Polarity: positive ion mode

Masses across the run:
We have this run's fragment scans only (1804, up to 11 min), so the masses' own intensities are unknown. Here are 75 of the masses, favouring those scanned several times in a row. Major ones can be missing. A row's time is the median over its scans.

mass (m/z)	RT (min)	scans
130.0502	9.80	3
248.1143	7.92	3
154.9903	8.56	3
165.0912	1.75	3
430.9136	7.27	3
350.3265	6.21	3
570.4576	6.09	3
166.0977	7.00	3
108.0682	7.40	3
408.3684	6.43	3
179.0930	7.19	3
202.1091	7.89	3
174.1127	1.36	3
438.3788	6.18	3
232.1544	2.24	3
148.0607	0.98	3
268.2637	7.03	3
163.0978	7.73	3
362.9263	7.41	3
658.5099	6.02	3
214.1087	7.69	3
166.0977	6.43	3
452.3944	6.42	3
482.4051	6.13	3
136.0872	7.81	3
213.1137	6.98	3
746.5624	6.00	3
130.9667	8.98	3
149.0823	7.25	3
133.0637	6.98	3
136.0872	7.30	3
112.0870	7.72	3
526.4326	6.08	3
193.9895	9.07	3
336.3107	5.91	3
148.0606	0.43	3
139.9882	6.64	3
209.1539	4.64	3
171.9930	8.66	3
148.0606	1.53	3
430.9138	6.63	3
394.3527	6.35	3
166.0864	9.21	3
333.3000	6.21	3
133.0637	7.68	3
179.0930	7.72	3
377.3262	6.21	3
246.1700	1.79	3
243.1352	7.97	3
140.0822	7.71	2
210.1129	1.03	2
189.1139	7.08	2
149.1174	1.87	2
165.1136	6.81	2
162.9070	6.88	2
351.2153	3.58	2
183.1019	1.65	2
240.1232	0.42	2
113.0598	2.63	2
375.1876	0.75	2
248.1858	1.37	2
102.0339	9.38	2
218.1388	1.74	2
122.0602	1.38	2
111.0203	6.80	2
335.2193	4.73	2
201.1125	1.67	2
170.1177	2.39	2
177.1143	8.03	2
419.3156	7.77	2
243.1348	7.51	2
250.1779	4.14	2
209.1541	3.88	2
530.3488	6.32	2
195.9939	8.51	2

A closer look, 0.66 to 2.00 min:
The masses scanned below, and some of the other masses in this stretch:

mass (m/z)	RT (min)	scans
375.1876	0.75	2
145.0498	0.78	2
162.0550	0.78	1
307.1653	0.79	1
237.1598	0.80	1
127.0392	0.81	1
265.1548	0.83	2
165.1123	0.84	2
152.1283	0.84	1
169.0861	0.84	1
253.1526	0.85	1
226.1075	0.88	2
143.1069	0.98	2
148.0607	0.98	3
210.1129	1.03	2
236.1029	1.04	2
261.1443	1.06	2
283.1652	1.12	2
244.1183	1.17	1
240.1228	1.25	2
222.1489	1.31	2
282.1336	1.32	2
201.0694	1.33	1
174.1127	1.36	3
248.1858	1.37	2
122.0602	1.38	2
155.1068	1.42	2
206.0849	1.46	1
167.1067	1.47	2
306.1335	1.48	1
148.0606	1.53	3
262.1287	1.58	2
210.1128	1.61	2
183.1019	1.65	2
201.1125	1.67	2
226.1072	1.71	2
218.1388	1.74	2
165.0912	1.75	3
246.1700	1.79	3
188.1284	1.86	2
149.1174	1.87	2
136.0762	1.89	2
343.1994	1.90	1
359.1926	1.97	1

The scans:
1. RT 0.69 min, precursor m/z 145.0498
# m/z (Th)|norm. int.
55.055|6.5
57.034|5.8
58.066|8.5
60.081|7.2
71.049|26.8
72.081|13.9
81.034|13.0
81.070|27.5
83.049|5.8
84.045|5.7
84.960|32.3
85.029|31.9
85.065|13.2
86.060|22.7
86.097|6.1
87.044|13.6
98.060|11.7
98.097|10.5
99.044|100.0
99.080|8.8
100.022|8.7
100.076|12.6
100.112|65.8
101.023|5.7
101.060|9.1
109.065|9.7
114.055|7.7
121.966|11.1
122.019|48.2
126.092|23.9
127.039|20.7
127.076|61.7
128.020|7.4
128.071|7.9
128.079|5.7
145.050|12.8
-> Losses from the precursor: H2O to 127.039, CH2O2 to 99.044, C2H4O2 to 85.029, C2H2O3 to 71.049. Peaks explained: 99.044 C5H7O2+, 85.029 C4H5O2+, 71.049 C4H7O+. Best ion formula, uncertain: C6H9O4+. Some main peaks are unassigned, so the spectrum may be mixed.

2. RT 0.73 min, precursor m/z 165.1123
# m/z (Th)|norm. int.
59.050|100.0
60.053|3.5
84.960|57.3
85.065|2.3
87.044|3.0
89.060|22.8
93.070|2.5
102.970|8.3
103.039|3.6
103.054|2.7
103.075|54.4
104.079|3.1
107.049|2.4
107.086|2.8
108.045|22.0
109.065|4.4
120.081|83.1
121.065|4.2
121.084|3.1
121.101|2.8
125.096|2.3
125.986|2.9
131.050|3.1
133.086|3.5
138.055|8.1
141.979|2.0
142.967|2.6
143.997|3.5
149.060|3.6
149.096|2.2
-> Fragments with one fitting formula: 120.081 C8H10N+, 103.075 C5H11O2+, 89.060 C4H9O2+, 59.050 C3H7O+. Commonly read as 120.081 (phenylalanine immonium), 89.060 (polyethylene glycol unit), though other structures fit.

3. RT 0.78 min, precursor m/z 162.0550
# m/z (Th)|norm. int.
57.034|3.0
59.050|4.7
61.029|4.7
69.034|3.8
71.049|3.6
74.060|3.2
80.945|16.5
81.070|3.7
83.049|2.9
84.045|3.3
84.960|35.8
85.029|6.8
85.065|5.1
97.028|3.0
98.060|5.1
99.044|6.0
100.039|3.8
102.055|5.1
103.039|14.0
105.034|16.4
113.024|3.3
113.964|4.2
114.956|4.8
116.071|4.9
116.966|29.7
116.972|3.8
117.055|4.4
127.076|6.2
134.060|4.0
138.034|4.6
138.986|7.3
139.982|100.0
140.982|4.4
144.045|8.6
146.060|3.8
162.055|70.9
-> Fragments: 144.045 C9H6NO+, 105.034 C7H5O+, 85.029 C4H5O2+. Best ion formula, uncertain: C9H8NO2+. Some main peaks are unassigned, so the spectrum may be mixed.

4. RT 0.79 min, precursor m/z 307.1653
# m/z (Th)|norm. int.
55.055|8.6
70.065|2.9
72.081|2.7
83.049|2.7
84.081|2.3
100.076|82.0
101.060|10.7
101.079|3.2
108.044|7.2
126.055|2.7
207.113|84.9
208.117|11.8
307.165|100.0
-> Best ion formula, uncertain: C16H23N2O4+. This ion alone may not settle the call. Estimated probability 0.80.

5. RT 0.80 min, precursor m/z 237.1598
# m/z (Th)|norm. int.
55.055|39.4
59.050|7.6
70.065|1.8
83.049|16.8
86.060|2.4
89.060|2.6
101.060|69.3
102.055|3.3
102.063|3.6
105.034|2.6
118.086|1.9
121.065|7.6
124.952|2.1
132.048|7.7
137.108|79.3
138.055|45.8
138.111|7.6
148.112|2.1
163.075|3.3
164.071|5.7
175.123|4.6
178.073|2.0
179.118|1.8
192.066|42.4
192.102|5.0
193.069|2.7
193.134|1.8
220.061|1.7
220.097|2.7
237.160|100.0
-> Fragments: 138.055 C7H8NO2+, 137.108 C8H13N2+, 121.065 C8H9O+, 101.060 C5H9O2+, 83.049 C5H7O+, 55.055 C4H7+. Best ion formula, uncertain: C13H21N2O2+. Estimated probability 0.75.

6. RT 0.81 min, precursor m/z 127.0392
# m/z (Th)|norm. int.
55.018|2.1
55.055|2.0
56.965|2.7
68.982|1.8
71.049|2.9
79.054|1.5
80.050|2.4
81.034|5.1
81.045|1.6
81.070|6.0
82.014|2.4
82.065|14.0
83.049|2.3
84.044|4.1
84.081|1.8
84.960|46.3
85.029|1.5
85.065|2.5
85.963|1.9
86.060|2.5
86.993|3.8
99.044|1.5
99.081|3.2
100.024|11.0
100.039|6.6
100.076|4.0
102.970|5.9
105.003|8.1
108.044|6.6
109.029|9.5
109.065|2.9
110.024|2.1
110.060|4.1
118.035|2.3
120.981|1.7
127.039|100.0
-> Losses from the precursor: H2O to 109.029, CH2O2 to 81.034. Best ion formula, uncertain: C6H7O3+. A better scan would help confirm this.

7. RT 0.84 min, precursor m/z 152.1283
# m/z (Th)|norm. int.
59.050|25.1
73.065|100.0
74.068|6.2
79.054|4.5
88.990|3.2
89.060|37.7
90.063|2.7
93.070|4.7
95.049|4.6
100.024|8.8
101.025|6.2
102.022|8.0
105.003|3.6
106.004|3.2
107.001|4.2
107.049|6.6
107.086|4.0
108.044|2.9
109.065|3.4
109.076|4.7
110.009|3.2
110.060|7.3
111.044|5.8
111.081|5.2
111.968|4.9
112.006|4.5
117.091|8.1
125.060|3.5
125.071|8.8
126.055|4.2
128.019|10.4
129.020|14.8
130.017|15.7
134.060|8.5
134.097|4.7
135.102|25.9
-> Losses from the precursor: NH3 to 135.102. Fragment formulas: 135.102 C6H15O3+, 117.091 C6H13O2+, 89.060 C4H9O2+, 73.065 C4H9O+, 59.050 C3H7O+. Tentatively 2-(2-Ethoxyethoxy)ethanol, CCOCCOCCO (C6H14O3, [M+NH4]+). Estimated probability 0.70.
Candidates for C6H14O3 [M+NH4]+, with the chance of each:
2-(2-Ethoxyethoxy)ethanol, CCOCCOCCO (0.70)
not listed (0.30)

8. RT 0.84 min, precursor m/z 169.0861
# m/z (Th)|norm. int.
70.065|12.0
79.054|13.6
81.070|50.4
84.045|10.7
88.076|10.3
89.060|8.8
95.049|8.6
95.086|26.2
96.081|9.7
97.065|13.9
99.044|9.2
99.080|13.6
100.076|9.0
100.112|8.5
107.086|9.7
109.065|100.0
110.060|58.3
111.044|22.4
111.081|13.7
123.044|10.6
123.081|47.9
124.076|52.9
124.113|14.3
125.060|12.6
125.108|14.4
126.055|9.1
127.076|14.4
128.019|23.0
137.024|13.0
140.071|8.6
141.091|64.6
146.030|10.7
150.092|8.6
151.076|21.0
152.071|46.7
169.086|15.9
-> Losses from the precursor: CO to 141.091, CH2O2 to 123.081, C2H4O2 to 109.065, C2H2O3 to 95.086. Fragments with one fitting formula: 141.091 C8H13O2+, 124.076 C7H10NO+, 110.060 C6H8NO+, 109.065 C7H9O+, 81.070 C6H9+.

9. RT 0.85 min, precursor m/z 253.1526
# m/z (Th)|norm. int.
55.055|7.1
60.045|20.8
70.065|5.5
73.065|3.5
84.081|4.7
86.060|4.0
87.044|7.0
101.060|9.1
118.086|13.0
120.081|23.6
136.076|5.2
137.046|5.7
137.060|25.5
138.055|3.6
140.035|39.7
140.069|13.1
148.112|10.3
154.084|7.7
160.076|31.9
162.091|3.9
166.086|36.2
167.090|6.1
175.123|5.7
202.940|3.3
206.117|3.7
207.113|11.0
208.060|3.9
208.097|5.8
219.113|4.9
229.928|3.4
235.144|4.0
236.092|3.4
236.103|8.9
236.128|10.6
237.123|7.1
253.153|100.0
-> C11H22N2NaO3+; most likely C11H22N2O3 as [M+Na]+. No structure assigned. A better scan would help confirm this. Estimated probability 0.75.

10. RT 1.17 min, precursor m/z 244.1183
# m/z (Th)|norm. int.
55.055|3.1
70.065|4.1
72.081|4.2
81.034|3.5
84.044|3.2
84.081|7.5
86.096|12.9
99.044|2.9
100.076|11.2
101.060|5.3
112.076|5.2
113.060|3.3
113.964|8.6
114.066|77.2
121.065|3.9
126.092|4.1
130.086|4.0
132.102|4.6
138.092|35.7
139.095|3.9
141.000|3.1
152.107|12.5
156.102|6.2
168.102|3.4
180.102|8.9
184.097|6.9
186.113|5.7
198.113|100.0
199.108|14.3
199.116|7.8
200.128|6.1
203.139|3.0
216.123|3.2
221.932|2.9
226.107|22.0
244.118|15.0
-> Fragments: 226.107 C11H16NO4+, 198.113 C10H16NO3+, 138.092 C8H12NO+, 86.096 C5H12N+. C11H18NO5+; most likely C11H17NO5 as [M+H]+. No structure assigned. Estimated probability 0.93.
Candidates for C11H17NO5 [M+H]+, with the chance of each:
O=C(O)CCCC(C(=O)O)N1CCCCC1=O (in silico) (0.08)
CC(C)C(NC(=O)CC=CCC(=O)O)C(=O)O (in silico) (0.05)
not listed (0.87)

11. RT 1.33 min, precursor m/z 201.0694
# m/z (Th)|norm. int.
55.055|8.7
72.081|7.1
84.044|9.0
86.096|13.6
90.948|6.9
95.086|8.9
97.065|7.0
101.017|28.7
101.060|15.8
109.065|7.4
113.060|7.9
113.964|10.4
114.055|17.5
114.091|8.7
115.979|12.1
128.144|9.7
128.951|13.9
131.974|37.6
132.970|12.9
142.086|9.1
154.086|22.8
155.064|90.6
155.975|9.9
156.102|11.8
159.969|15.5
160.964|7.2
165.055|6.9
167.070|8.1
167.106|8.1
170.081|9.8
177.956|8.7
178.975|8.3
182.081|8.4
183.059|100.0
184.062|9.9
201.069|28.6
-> Losses from the precursor: H2O to 183.059, CH2O2 to 155.064. Assigned ions: 183.059 C8H11N2OS+, 155.064 C7H11N2S+, 154.086 C8H12NO2+, 101.017 C3H5N2S+. Best ion formula, uncertain: C8H13N2O2S+. Estimated probability 0.88.

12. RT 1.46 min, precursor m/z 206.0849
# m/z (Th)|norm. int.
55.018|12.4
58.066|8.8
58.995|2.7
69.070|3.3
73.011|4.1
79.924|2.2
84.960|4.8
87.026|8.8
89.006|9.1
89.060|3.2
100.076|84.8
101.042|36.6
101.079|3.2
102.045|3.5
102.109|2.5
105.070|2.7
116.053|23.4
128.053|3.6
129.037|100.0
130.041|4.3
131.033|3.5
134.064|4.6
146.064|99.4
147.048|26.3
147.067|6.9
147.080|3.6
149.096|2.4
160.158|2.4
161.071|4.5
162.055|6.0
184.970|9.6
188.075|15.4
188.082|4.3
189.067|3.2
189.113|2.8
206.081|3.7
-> Assigned ions: 146.064 C6H12NOS+, 129.037 C6H9OS+, 101.042 C5H9S+, 100.076 C5H10NO+. C8H16NO3S+; most likely C8H15NO3S as [M+H]+. No structure assigned. Estimated probability 0.91.
Candidates for C8H15NO3S [M+H]+, with the chance of each:
3-[(2R)-2-acetamidopropyl]sulfanylpropanoic acid, CC(=O)NC(C)CSCCC(=O)O (0.12)
3-(3-acetamidopropylsulfanyl)propanoic acid, CC(=O)NCCCSCCC(=O)O (0.08)
not listed (0.80)

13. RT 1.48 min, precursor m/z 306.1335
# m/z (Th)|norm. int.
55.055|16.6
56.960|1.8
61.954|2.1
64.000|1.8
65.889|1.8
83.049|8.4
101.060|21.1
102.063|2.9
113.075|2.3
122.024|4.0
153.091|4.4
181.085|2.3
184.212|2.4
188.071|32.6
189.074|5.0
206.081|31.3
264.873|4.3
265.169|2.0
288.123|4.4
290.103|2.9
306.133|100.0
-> Fragments: 206.081 C11H12NO3+, 188.071 C11H10NO2+, 101.060 C5H9O2+. Best ion formula, uncertain: C16H20NO5+. Estimated probability 0.74.

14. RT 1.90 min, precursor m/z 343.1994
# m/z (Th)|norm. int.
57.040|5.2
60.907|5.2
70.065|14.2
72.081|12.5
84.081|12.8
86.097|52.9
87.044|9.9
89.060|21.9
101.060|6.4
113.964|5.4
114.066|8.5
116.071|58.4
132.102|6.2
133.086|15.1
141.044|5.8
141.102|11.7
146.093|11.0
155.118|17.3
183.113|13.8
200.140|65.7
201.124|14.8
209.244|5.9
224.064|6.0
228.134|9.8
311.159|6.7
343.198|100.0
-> Fragments: 200.140 C9H18N3O2+, 155.118 C8H15N2O+, 133.086 C6H13O3+, 116.071 C5H10NO2+, 89.060 C4H9O2+, 86.097 C5H12N+. C15H27N4O5+; most likely C15H26N4O5 as [M+H]+. No structure assigned. Estimated probability 0.74.

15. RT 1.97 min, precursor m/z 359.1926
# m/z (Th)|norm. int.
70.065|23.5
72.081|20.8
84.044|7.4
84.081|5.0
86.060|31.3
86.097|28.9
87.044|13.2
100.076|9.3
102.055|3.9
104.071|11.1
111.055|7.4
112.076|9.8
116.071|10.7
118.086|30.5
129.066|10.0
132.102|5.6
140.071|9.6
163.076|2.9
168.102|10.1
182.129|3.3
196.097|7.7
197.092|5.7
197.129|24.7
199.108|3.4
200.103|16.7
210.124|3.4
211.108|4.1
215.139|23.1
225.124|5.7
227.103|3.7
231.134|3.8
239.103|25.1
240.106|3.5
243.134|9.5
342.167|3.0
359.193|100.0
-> Formula only (level 4): C15H26N4O6, [M+H]+.

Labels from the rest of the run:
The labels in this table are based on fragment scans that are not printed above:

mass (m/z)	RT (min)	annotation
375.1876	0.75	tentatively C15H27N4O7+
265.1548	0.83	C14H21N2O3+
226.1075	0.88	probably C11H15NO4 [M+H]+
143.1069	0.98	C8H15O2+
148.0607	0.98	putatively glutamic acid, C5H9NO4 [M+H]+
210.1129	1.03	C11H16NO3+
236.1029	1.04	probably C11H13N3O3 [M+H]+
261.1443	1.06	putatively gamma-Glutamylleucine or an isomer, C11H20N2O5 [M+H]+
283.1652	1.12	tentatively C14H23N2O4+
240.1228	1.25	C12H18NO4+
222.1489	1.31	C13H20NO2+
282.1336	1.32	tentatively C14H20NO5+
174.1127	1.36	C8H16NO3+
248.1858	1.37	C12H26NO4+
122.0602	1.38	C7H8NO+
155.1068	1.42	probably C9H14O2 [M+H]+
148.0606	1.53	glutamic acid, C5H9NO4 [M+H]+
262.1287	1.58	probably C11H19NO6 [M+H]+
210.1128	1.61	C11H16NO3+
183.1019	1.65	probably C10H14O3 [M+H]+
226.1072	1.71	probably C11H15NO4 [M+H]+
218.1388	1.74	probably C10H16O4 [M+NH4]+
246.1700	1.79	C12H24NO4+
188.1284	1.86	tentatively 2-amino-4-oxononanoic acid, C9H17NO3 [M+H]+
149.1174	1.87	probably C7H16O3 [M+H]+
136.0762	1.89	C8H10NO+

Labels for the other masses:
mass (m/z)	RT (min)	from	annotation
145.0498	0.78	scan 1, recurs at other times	tentatively C6H9O4+ (the spectrum may be mixed) (perhaps background, or a peak's tail)
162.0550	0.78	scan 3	tentatively C9H8NO2+ (the spectrum may be mixed)
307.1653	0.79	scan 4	tentatively C16H23N2O4+
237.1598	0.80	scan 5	tentatively C13H21N2O2+
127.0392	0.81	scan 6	tentatively C6H7O3+
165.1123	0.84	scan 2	unlabelled
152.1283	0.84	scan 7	tentatively 2-(2-Ethoxyethoxy)ethanol, C6H14O3 [M+NH4]+, usually a lab contaminant
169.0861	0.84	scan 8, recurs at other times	unlabelled (perhaps background, or a peak's tail)
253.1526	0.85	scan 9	probably C11H22N2O3 [M+Na]+
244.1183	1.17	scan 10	probably C11H17NO5 [M+H]+
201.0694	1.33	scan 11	tentatively C8H13N2O2S+
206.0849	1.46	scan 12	probably C8H15NO3S [M+H]+
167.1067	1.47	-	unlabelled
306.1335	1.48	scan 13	tentatively C16H20NO5+
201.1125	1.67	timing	probably [M+H]+ of the molecule that gives 218.1388 (C10H16O4)
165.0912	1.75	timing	probably [M+H-2H2O]+ of the molecule that gives 218.1388 (C10H16O4)
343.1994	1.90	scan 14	probably C15H26N4O5 [M+H]+
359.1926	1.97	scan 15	probably C15H26N4O6 [M+H]+

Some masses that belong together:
- At 1.74 min, 3 masses probably come from one molecule, C10H16O4: 218.1388 [M+NH4]+, 201.1125 [M+H]+ and 165.0912 [M+H-2H2O]+.